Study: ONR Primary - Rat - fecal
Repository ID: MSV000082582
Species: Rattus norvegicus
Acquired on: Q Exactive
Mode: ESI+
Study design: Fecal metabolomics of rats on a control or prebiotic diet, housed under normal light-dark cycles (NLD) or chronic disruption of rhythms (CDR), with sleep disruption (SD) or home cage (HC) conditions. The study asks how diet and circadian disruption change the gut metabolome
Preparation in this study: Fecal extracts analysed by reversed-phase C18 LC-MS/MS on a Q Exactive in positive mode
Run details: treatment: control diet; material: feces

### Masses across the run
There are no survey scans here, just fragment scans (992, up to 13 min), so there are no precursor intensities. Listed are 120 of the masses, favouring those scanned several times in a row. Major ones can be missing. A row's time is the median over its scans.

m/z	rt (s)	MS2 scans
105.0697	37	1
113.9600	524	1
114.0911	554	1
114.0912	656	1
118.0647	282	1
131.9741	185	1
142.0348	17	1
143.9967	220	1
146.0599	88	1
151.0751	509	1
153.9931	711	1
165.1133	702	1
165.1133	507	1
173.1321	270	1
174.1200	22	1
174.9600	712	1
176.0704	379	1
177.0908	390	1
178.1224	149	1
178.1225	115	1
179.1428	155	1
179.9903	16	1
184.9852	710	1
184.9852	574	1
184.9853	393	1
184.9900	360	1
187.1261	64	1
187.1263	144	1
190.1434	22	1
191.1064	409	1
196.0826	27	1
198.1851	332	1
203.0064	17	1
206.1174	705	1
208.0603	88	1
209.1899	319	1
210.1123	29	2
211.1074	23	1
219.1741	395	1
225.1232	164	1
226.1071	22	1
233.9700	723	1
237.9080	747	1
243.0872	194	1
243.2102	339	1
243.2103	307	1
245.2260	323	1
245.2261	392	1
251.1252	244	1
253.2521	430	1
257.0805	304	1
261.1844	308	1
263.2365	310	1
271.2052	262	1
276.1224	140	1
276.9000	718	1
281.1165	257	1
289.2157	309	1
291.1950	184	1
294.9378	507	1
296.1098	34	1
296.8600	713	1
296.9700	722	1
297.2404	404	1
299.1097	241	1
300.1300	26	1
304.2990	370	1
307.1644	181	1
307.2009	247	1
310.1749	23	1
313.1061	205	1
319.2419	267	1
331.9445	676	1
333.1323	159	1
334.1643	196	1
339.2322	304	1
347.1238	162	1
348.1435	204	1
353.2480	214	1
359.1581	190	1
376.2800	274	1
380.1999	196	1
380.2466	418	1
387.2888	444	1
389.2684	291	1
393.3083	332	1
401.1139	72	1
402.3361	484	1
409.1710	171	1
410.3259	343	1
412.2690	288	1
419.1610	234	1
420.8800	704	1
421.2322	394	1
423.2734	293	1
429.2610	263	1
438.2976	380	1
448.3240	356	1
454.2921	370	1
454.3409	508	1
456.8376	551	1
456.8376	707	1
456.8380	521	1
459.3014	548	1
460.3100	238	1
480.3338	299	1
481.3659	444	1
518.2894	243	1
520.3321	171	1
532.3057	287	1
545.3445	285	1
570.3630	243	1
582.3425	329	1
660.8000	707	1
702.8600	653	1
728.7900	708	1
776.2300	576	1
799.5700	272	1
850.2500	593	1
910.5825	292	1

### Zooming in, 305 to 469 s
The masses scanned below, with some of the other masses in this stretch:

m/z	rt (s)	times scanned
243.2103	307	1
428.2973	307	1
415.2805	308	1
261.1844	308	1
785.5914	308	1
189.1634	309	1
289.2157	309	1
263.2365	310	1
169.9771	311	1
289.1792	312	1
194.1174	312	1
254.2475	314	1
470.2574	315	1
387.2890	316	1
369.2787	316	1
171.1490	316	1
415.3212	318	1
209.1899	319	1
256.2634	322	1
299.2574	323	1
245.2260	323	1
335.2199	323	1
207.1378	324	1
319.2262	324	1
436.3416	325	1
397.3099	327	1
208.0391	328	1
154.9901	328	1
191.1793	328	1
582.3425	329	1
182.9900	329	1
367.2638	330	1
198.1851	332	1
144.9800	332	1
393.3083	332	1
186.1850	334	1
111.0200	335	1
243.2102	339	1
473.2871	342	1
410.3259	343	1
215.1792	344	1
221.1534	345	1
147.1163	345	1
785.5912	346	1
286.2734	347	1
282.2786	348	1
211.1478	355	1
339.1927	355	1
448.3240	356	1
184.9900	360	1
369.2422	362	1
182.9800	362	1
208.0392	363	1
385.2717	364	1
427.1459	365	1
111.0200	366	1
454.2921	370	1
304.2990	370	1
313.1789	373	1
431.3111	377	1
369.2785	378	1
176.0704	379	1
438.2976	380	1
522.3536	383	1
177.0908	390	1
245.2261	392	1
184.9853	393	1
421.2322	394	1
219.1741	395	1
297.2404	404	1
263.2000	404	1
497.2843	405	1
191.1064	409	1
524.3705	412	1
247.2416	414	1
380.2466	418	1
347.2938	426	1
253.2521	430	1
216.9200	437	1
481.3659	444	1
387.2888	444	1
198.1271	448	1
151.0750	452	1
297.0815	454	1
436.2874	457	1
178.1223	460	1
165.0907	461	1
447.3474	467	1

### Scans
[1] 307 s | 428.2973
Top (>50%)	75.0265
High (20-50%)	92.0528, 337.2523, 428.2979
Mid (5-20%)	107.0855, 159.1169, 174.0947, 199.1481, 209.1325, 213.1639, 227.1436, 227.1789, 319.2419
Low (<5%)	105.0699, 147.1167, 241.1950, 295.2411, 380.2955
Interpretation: Ion formula probably C27H42NOS+.
Assigned peaks:
- m/z 428.2979 precursor
- m/z 380.2955 C26H38NO+ loss of CH4S
- m/z 337.2523 C24H33O+ loss of C3H9NS
- m/z 319.2419 C24H31+
- m/z 295.2411 C22H31+
- m/z 241.1950 C18H25+
- m/z 227.1789 C17H23+
- m/z 227.1436 C16H19O+
- m/z 213.1639 C16H21+
- m/z 209.1325 C16H17+
- m/z 199.1481 C15H19+
- m/z 174.0947 C8H16NOS+
- m/z 159.1169 C12H15+
- m/z 147.1167 C11H15+
- m/z 107.0855 C8H11+
- m/z 105.0699 C8H9+
- m/z 92.0528 C3H10NS+
- m/z 75.0265 C3H7S+

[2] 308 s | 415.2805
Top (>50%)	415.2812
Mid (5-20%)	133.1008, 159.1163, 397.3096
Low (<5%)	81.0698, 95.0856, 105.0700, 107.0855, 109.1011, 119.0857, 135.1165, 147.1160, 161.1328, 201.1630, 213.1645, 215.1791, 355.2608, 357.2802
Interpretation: Composition C24H40NaO4+; not identified further.
Assigned peaks:
- m/z 415.2812 precursor
- m/z 355.2608 C22H36NaO2+ loss of C2H4O2
- m/z 215.1791 C16H23+
- m/z 213.1645 C16H21+
- m/z 201.1630 C15H21+
- m/z 161.1328 C12H17+
- m/z 159.1163 C12H15+
- m/z 147.1160 C11H15+
- m/z 135.1165 C10H15+
- m/z 133.1008 C10H13+
- m/z 119.0857 C9H11+
- m/z 109.1011 C8H13+
- m/z 107.0855 C8H11+
- m/z 105.0700 C8H9+
- m/z 95.0856 C7H11+
- m/z 81.0698 C6H9+

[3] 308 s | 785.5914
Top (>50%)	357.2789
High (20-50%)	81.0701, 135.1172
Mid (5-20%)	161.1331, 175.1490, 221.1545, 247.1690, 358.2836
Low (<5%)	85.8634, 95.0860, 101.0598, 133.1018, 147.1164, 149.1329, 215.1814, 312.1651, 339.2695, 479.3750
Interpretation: Composition C48H81O8+; not identified further.
Assigned peaks:
- m/z 357.2789 C24H37O2+
- m/z 247.1690 C16H23O2+
- m/z 221.1545 C14H21O2+
- m/z 175.1490 C13H19+
- m/z 161.1331 C12H17+
- m/z 147.1164 C11H15+
- m/z 135.1172 C10H15+
- m/z 133.1018 C10H13+
- m/z 81.0701 C6H9+

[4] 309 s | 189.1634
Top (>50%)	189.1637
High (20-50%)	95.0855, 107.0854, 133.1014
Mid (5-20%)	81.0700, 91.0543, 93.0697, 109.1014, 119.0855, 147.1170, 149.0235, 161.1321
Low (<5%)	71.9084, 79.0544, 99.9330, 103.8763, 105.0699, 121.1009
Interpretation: Composition C14H21+; not identified further.
Assigned peaks:
- m/z 189.1637 precursor
- m/z 161.1321 C12H17+ loss of C2H4
- m/z 147.1170 C11H15+ loss of C3H6
- m/z 133.1014 C10H13+ loss of C4H8
- m/z 121.1009 C9H13+ loss of C5H8
- m/z 119.0855 C9H11+ loss of C5H10
- m/z 109.1014 C8H13+ loss of C6H8
- m/z 107.0854 C8H11+ loss of C6H10
- m/z 105.0699 C8H9+ loss of C6H12
- m/z 95.0855 C7H11+ loss of C7H10
- m/z 93.0697 C7H9+ loss of C7H12
- m/z 91.0543 C7H7+ loss of C7H14
- m/z 81.0700 C6H9+
- m/z 79.0544 C6H7+

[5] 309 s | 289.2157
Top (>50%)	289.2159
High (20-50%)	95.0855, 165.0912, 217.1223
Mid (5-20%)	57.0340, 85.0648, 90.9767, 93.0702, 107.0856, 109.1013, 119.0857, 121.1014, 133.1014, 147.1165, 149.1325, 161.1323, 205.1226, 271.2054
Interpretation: Composition C19H29O2+; not identified further.
Assigned peaks:
- m/z 289.2159 precursor
- m/z 271.2054 C19H27O+ loss of H2O
- m/z 217.1223 C14H17O2+ loss of C5H12
- m/z 205.1226 C13H17O2+ loss of C6H12
- m/z 165.0912 C10H13O2+
- m/z 161.1323 C12H17+
- m/z 149.1325 C11H17+
- m/z 147.1165 C11H15+
- m/z 133.1014 C10H13+
- m/z 121.1014 C9H13+
- m/z 119.0857 C9H11+
- m/z 109.1013 C8H13+
- m/z 107.0856 C8H11+
- m/z 95.0855 C7H11+
- m/z 93.0702 C7H9+
- m/z 85.0648 C5H9O+
- m/z 57.0340 C3H5O+

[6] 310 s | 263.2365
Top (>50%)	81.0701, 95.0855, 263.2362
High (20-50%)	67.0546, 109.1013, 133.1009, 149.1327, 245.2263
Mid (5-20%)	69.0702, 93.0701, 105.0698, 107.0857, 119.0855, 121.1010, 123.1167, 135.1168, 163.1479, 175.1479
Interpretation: Composition C18H31O+; not identified further. Likely class: Fatty Acyls.
Assigned peaks:
- m/z 263.2362 precursor
- m/z 245.2263 C18H29+ loss of H2O
- m/z 175.1479 C13H19+ loss of C5H12O
- m/z 163.1479 C12H19+
- m/z 149.1327 C11H17+
- m/z 135.1168 C10H15+
- m/z 133.1009 C10H13+
- m/z 123.1167 C9H15+
- m/z 121.1010 C9H13+
- m/z 119.0855 C9H11+
- m/z 109.1013 C8H13+
- m/z 107.0857 C8H11+
- m/z 105.0698 C8H9+
- m/z 95.0855 C7H11+
- m/z 93.0701 C7H9+
- m/z 81.0701 C6H9+
- m/z 69.0702 C5H9+
- m/z 67.0546 C5H7+

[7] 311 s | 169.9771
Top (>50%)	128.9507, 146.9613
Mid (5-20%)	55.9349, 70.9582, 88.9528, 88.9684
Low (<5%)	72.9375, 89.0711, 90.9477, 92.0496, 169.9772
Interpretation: Likely inorganic or metal-containing ion.

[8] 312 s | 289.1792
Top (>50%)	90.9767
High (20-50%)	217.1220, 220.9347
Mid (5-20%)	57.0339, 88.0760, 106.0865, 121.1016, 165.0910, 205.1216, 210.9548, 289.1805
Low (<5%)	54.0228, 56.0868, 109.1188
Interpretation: Ion formula probably C18H25O3+. A better scan would help confirm this. Much of the strong signal is not assigned to this ion.

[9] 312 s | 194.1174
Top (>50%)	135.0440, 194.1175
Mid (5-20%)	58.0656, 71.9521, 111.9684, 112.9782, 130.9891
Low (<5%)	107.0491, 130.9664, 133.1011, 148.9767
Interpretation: C11H16NO2+; most likely C11H16NO2 as [M]+. No structure assigned.
Chance of each structure for C11H16NO2 [M]+:
- (4-carboxyphenyl)methyl-trimethylazanium, C[N+](C)(C)Cc1ccc(C(=O)O)cc1 (0.48)
- (3-carboxyphenyl)methyl-trimethylazanium, C[N+](C)(C)Cc1cccc(C(=O)O)c1 (0.03)
- other (0.49)
Assigned peaks:
- m/z 194.1175 precursor
- m/z 135.0440 C8H7O2+ loss of C3H9N
- m/z 58.0656 C3H8N+

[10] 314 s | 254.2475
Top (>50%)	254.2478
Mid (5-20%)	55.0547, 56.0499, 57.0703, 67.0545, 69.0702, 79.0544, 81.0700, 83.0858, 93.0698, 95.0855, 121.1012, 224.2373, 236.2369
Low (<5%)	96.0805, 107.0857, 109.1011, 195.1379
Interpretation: Composition C16H32NO+; not identified further.
Assigned peaks:
- m/z 254.2478 precursor
- m/z 236.2369 C16H30N+ loss of H2O
- m/z 224.2373 C15H30N+ loss of CH2O
- m/z 121.1012 C9H13+
- m/z 109.1011 C8H13+
- m/z 107.0857 C8H11+
- m/z 96.0805 C6H10N+
- m/z 95.0855 C7H11+
- m/z 93.0698 C7H9+
- m/z 83.0858 C6H11+
- m/z 81.0700 C6H9+
- m/z 79.0544 C6H7+
- m/z 69.0702 C5H9+
- m/z 67.0545 C5H7+
- m/z 57.0703 C4H9+
- m/z 56.0499 C3H6N+
- m/z 55.0547 C4H7+

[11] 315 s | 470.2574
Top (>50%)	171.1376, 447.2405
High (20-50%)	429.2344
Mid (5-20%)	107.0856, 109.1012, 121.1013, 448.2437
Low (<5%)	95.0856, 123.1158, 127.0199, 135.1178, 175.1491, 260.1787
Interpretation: Small ions: 171.1376 C10H19O2+, 121.1013 C9H13+, 109.1012 C8H13+, 107.0856 C8H11+. No formula scored well. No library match.

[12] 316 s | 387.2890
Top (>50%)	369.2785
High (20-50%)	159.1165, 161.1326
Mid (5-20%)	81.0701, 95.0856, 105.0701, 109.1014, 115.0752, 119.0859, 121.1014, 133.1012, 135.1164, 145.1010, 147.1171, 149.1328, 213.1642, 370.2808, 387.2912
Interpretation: Composition C25H39O3+; not identified further.
Assigned peaks:
- m/z 387.2912 precursor
- m/z 369.2785 C25H37O2+ loss of H2O
- m/z 213.1642 C16H21+
- m/z 161.1326 C12H17+
- m/z 159.1165 C12H15+
- m/z 149.1328 C11H17+
- m/z 147.1171 C11H15+
- m/z 145.1010 C11H13+
- m/z 135.1164 C10H15+
- m/z 133.1012 C10H13+
- m/z 121.1014 C9H13+
- m/z 119.0859 C9H11+
- m/z 115.0752 C6H11O2+
- m/z 109.1014 C8H13+
- m/z 105.0701 C8H9+
- m/z 95.0856 C7H11+
- m/z 81.0701 C6H9+

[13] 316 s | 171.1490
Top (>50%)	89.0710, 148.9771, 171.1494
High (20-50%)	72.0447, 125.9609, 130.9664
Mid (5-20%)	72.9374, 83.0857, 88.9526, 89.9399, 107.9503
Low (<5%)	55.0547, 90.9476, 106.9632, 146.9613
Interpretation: Ion formula probably C9H19N2O+. Much of the strong signal is not assigned to this ion.

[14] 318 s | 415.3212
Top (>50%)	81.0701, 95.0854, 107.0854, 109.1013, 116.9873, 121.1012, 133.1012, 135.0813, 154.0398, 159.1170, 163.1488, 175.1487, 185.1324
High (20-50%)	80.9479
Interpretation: Ion formula probably C27H43O3+.
Assigned peaks:
- m/z 185.1324 C14H17+
- m/z 175.1487 C13H19+
- m/z 163.1488 C12H19+
- m/z 159.1170 C12H15+
- m/z 135.0813 C9H11O+
- m/z 133.1012 C10H13+
- m/z 121.1012 C9H13+
- m/z 109.1013 C8H13+
- m/z 107.0854 C8H11+
- m/z 95.0854 C7H11+
- m/z 81.0701 C6H9+

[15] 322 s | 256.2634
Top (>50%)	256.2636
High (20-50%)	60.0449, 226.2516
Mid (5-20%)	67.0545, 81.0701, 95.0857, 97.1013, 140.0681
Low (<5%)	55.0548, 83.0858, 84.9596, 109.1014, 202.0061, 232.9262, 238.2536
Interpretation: C16H34NO+; most likely C16H33NO as [M+H]+. No structure assigned.
Assigned peaks:
- m/z 256.2636 precursor
- m/z 238.2536 C16H32N+ loss of H2O
- m/z 109.1014 C8H13+
- m/z 97.1013 C7H13+
- m/z 95.0857 C7H11+
- m/z 83.0858 C6H11+
- m/z 81.0701 C6H9+
- m/z 67.0545 C5H7+
- m/z 60.0449 C2H6NO+
- m/z 55.0548 C4H7+

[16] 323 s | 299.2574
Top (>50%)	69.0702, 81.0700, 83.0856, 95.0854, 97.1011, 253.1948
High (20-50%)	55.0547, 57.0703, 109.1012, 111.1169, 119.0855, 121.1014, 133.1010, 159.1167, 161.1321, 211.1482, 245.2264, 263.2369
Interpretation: Composition C18H35O3+; not identified further.
Assigned peaks:
- m/z 263.2369 C18H31O+ loss of 2 H2O
- m/z 245.2264 C18H29+ loss of 3 H2O
- m/z 161.1321 C12H17+
- m/z 159.1167 C12H15+
- m/z 133.1010 C10H13+
- m/z 121.1014 C9H13+
- m/z 119.0855 C9H11+
- m/z 111.1169 C8H15+
- m/z 109.1012 C8H13+
- m/z 97.1011 C7H13+
- m/z 95.0854 C7H11+
- m/z 83.0856 C6H11+
- m/z 81.0700 C6H9+
- m/z 69.0702 C5H9+
- m/z 57.0703 C4H9+
- m/z 55.0547 C4H7+

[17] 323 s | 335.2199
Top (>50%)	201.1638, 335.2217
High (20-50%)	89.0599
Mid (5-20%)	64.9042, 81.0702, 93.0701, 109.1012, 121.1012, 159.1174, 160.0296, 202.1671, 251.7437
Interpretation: Ion formula probably C20H31O4+. A better scan would help confirm this.
Assigned peaks:
- m/z 335.2217 precursor
- m/z 201.1638 C15H21+
- m/z 159.1174 C12H15+
- m/z 121.1012 C9H13+
- m/z 109.1012 C8H13+
- m/z 93.0701 C7H9+
- m/z 81.0702 C6H9+

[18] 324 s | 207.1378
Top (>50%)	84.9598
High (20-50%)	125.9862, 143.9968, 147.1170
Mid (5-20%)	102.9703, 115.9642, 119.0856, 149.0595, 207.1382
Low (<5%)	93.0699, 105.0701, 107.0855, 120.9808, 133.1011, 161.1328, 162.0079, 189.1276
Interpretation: Ion formula probably C13H19O2+. A better scan would help confirm this. Much of the strong signal is not assigned to this ion.

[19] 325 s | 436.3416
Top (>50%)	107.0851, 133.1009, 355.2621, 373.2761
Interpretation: C26H46NO4+; most likely C26H42O4 as [M+NH4]+. No structure assigned. Likely class: Steroids and steroid derivatives.
Chance of each structure for C26H42O4 [M+NH4]+:
- Maxacalcitol, C=C1C(=CC=C2CCCC3(C)C2CCC3C(C)OCCC(C)(C)O)CC(O)CC1O (0.09)
- CCOC(=O)CCC(C)C1CCC2C3C(O)CC4CC(=O)CCC4(C)C3CCC12C (in silico) (0.06)
- other (0.85)
Assigned peaks:
- m/z 355.2621 C24H35O2+
- m/z 133.1009 C10H13+
- m/z 107.0851 C8H11+

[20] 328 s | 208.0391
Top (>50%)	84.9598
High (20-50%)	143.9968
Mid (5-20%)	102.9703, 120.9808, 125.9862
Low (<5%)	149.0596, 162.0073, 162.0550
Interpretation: Likely calcium adduct ion: CaC7H10N3O2+.

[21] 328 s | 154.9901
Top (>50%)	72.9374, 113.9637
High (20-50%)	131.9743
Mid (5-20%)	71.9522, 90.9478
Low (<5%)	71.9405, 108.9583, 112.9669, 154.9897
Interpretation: Likely inorganic or metal-containing ion.

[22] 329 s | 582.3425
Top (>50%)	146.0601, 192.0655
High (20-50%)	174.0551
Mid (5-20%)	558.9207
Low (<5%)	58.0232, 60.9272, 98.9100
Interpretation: C34H48NO7+; most likely C34H47NO7 as [M+H]+. No structure assigned.
Chance of each structure for C34H47NO7 [M+H]+:
- CC(CCC(=O)O)C1CCC2C3C(O)CC4CC(OC(=O)CC5C(=O)Nc6ccccc65)CCC4(C)C3CC(O)C12C (in silico) (0.17)
- other (0.83)
Assigned peaks:
- m/z 192.0655 C10H10NO3+
- m/z 174.0551 C10H8NO2+
- m/z 146.0601 C9H8NO+

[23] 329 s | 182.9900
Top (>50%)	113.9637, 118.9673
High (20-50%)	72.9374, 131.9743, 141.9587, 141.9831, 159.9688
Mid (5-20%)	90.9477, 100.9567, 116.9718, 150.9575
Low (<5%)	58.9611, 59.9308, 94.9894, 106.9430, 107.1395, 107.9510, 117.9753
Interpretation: Likely inorganic or metal-containing ion.

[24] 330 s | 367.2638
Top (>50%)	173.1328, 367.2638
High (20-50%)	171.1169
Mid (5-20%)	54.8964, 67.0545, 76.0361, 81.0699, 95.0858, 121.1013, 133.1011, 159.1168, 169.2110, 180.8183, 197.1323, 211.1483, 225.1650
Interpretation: Small ions: 173.1328 C13H17+, 171.1169 C13H15+, 159.1168 C12H15+, 133.1011 C10H13+, 121.1013 C9H13+, 95.0858 C7H11+, 81.0699 C6H9+, 67.0545 C5H7+. Formula candidates: C25H35O2+, score 0.19. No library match.

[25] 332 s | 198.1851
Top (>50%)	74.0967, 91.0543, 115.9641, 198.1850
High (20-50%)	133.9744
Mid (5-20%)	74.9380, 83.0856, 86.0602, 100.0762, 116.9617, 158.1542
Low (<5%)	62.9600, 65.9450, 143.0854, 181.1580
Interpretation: Ion formula probably C12H24NO+.
Assigned peaks:
- m/z 198.1850 precursor
- m/z 181.1580 C12H21O+ loss of NH3
- m/z 158.1542 C9H20NO+ loss of C3H4
- m/z 100.0762 C5H10NO+ loss of C7H14
- m/z 91.0543 C7H7+
- m/z 86.0602 C4H8NO+
- m/z 83.0856 C6H11+
- m/z 74.0967 C4H12N+

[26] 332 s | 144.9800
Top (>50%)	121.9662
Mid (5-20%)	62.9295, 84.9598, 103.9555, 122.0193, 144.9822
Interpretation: Likely inorganic or metal-containing ion.

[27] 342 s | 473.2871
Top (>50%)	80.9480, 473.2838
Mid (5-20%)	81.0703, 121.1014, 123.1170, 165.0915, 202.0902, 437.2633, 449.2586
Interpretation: Small ions: 165.0915 C10H13O2+, 123.1170 C9H15+, 121.1014 C9H13+, 81.0703 C6H9+. No formula scored well. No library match.

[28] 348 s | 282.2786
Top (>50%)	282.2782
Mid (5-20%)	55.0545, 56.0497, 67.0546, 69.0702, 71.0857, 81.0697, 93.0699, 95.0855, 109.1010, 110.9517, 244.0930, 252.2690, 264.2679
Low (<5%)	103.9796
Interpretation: Composition C18H36NO+; not identified further.
Assigned peaks:
- m/z 282.2782 precursor
- m/z 264.2679 C18H34N+ loss of H2O
- m/z 252.2690 C17H34N+ loss of CH2O
- m/z 109.1010 C8H13+
- m/z 95.0855 C7H11+
- m/z 93.0699 C7H9+
- m/z 81.0697 C6H9+
- m/z 71.0857 C5H11+
- m/z 69.0702 C5H9+
- m/z 67.0546 C5H7+
- m/z 56.0497 C3H6N+
- m/z 55.0545 C4H7+

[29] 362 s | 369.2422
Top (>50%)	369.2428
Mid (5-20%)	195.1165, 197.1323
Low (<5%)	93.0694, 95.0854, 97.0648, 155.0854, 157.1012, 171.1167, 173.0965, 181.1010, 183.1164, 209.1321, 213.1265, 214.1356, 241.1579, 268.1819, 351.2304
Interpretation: Composition C24H33O3+; not identified further.
Assigned peaks:
- m/z 369.2428 precursor
- m/z 268.1819 C19H24O+•
- m/z 241.1579 C17H21O+
- m/z 214.1356 C15H18O+•
- m/z 213.1265 C15H17O+
- m/z 209.1321 C16H17+
- m/z 197.1323 C15H17+
- m/z 195.1165 C15H15+
- m/z 183.1164 C14H15+
- m/z 181.1010 C14H13+
- m/z 173.0965 C12H13O+
- m/z 171.1167 C13H15+
- m/z 157.1012 C12H13+
- m/z 155.0854 C12H11+
- m/z 97.0648 C6H9O+
- m/z 95.0854 C7H11+
- m/z 93.0694 C7H9+

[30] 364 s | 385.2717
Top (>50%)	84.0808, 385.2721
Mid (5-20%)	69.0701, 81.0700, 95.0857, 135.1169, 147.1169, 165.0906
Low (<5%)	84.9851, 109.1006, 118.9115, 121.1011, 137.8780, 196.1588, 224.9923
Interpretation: Small ions: 147.1169 C11H15+, 135.1169 C10H15+, 95.0857 C7H11+, 84.0808 C5H10N+, 81.0700 C6H9+, 69.0701 C5H9+. No formula scored well. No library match.

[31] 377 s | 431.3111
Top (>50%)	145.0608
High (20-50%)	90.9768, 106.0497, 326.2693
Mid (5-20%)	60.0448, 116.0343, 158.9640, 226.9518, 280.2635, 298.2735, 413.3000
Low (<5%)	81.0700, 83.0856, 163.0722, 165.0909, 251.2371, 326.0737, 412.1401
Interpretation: C22H43N2O6+; most likely C22H42N2O6 as [M+H]+. No structure assigned. Likely class: Carboxylic acids and derivatives.
Assigned peaks:
- m/z 413.3000 C22H41N2O5+ loss of H2O
- m/z 326.2693 C19H36NO3+
- m/z 298.2735 C18H36NO2+
- m/z 280.2635 C18H34NO+
- m/z 165.0909 C10H13O2+
- m/z 163.0722 C5H11N2O4+
- m/z 145.0608 C5H9N2O3+
- m/z 116.0343 C4H6NO3+
- m/z 106.0497 C3H8NO3+
- m/z 60.0448 C2H6NO+

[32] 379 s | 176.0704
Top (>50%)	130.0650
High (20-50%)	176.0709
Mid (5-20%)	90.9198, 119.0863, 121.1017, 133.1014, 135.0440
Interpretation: Likely Indole-3-acetic acid, O=C(O)Cc1c[nH]c2ccccc12 (C10H9NO2, [M+H]+). Likely class: Indoles and derivatives.
Chance of each structure for C10H9NO2 [M+H]+:
- Indole-3-acetic acid, O=C(O)Cc1c[nH]c2ccccc12 (0.75)
- other (0.25)
Assigned peaks:
- m/z 176.0709 precursor
- m/z 135.0440 C8H7O2+ loss of C2H3N
- m/z 130.0650 C9H8N+ indolylmethyl (quinolinium)

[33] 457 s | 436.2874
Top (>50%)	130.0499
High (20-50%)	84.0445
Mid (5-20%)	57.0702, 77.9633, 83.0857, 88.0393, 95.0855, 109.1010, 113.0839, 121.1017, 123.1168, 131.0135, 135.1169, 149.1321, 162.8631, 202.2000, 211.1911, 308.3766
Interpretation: Tentatively N-Acetyl-S-geranylgeranyl-cysteine, CC(=O)NC(CSCC=C(C)CCC=C(C)CCC=C(C)CCC=C(C)C)C(=O)O (C25H41NO3S, [M+H]+).
Chance of each structure for C25H41NO3S [M+H]+:
- N-Acetyl-S-geranylgeranyl-cysteine, CC(=O)NC(CSCC=C(C)CCC=C(C)CCC=C(C)CCC=C(C)C)C(=O)O (0.57)
- other (0.43)
Assigned peaks:
- m/z 149.1321 C11H17+
- m/z 135.1169 C10H15+
- m/z 130.0499 C5H8NO3+
- m/z 123.1168 C9H15+
- m/z 121.1017 C9H13+
- m/z 109.1010 C8H13+
- m/z 95.0855 C7H11+
- m/z 88.0393 C3H6NO2+
- m/z 84.0445 C4H6NO+
- m/z 83.0857 C6H11+
- m/z 57.0702 C4H9+

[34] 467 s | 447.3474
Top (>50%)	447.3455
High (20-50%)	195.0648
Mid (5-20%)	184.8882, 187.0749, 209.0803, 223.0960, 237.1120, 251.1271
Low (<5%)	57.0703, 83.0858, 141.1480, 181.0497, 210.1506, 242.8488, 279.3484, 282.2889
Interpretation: Formula candidates: C28H47O4+, score 0.52. Under C28H47O4+: assigned ions: 251.1271 C14H19O4+, 237.1120 C13H17O4+, 223.0960 C12H15O4+, 209.0803 C11H13O4+, 195.0648 C10H11O4+, 187.0749 C12H11O2+, 181.0497 C9H9O4+, 83.0858 C6H11+, 57.0703 C4H9+. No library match.

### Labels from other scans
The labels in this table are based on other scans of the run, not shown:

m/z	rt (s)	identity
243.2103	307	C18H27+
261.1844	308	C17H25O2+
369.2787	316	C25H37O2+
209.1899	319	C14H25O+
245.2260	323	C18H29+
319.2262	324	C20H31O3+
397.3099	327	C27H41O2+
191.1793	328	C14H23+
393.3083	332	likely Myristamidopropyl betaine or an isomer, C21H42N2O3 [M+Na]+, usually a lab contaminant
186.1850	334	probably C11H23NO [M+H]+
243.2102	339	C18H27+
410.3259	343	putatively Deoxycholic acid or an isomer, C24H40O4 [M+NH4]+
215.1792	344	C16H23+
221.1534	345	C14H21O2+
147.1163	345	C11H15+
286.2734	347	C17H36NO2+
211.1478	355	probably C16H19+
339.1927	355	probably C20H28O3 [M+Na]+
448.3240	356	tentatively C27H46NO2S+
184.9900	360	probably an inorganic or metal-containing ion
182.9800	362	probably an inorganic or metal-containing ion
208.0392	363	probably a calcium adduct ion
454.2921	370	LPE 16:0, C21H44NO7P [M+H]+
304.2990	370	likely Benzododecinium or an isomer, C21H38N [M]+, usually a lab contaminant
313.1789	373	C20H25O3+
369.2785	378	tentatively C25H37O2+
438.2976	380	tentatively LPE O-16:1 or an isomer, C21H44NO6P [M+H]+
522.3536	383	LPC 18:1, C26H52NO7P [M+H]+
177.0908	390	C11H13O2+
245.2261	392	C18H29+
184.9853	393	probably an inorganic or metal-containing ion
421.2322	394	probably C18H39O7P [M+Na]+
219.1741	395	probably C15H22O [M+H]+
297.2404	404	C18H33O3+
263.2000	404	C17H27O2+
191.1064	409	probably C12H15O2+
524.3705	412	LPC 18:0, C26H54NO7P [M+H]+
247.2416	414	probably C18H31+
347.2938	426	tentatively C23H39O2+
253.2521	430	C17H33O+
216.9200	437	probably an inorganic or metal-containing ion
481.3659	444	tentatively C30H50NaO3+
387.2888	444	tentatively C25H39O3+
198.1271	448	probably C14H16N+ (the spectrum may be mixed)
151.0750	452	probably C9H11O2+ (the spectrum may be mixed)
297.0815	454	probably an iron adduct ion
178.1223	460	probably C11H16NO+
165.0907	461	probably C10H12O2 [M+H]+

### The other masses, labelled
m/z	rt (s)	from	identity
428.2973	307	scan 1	tentatively C27H42NOS+
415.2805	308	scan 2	C24H40NaO4+
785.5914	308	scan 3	C48H81O8+
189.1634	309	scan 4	C14H21+
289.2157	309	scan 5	C19H29O2+
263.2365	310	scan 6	C18H31O+
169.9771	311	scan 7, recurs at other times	probably an inorganic or metal-containing ion (perhaps background, or a peak's tail)
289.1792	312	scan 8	tentatively C18H25O3+ (the spectrum may be mixed)
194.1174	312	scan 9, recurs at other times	probably C11H16NO2 [M]+ (perhaps background, or a peak's tail)
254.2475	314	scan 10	C16H32NO+
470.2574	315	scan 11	unknown
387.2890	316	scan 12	C25H39O3+
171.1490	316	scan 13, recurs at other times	tentatively C9H19N2O+ (the spectrum may be mixed) (perhaps background, or a peak's tail)
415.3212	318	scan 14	tentatively C27H43O3+
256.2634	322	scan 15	probably C16H33NO [M+H]+
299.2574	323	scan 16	C18H35O3+
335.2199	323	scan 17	tentatively C20H31O4+
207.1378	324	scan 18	tentatively C13H19O2+ (the spectrum may be mixed)
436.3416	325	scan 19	probably C26H42O4 [M+NH4]+
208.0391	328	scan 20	probably a calcium adduct ion
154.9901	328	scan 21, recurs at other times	probably an inorganic or metal-containing ion (perhaps background, or a peak's tail)
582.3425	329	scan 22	probably C34H47NO7 [M+H]+
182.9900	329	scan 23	probably an inorganic or metal-containing ion
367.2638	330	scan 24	unknown
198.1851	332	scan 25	tentatively C12H24NO+
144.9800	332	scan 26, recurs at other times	probably an inorganic or metal-containing ion (perhaps background, or a peak's tail)
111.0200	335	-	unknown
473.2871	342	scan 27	unknown
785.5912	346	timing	probably [2M+H]+ of the molecule that gives 410.3259 (putatively Deoxycholic acid or an isomer)
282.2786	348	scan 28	C18H36NO+
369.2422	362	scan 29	C24H33O3+
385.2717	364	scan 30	unknown
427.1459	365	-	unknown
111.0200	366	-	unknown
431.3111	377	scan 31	probably C22H42N2O6 [M+H]+
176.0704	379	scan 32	likely Indole-3-acetic acid, C10H9NO2 [M+H]+
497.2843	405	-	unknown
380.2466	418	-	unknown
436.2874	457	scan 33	tentatively N-Acetyl-S-geranylgeranyl-cysteine, C25H41NO3S [M+H]+
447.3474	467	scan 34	unknown

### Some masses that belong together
- At 343 s, 2 masses probably come from one molecule, putatively Deoxycholic acid or an isomer (C24H40O4): 410.3259 [M+NH4]+ and 785.5912 [2M+H]+.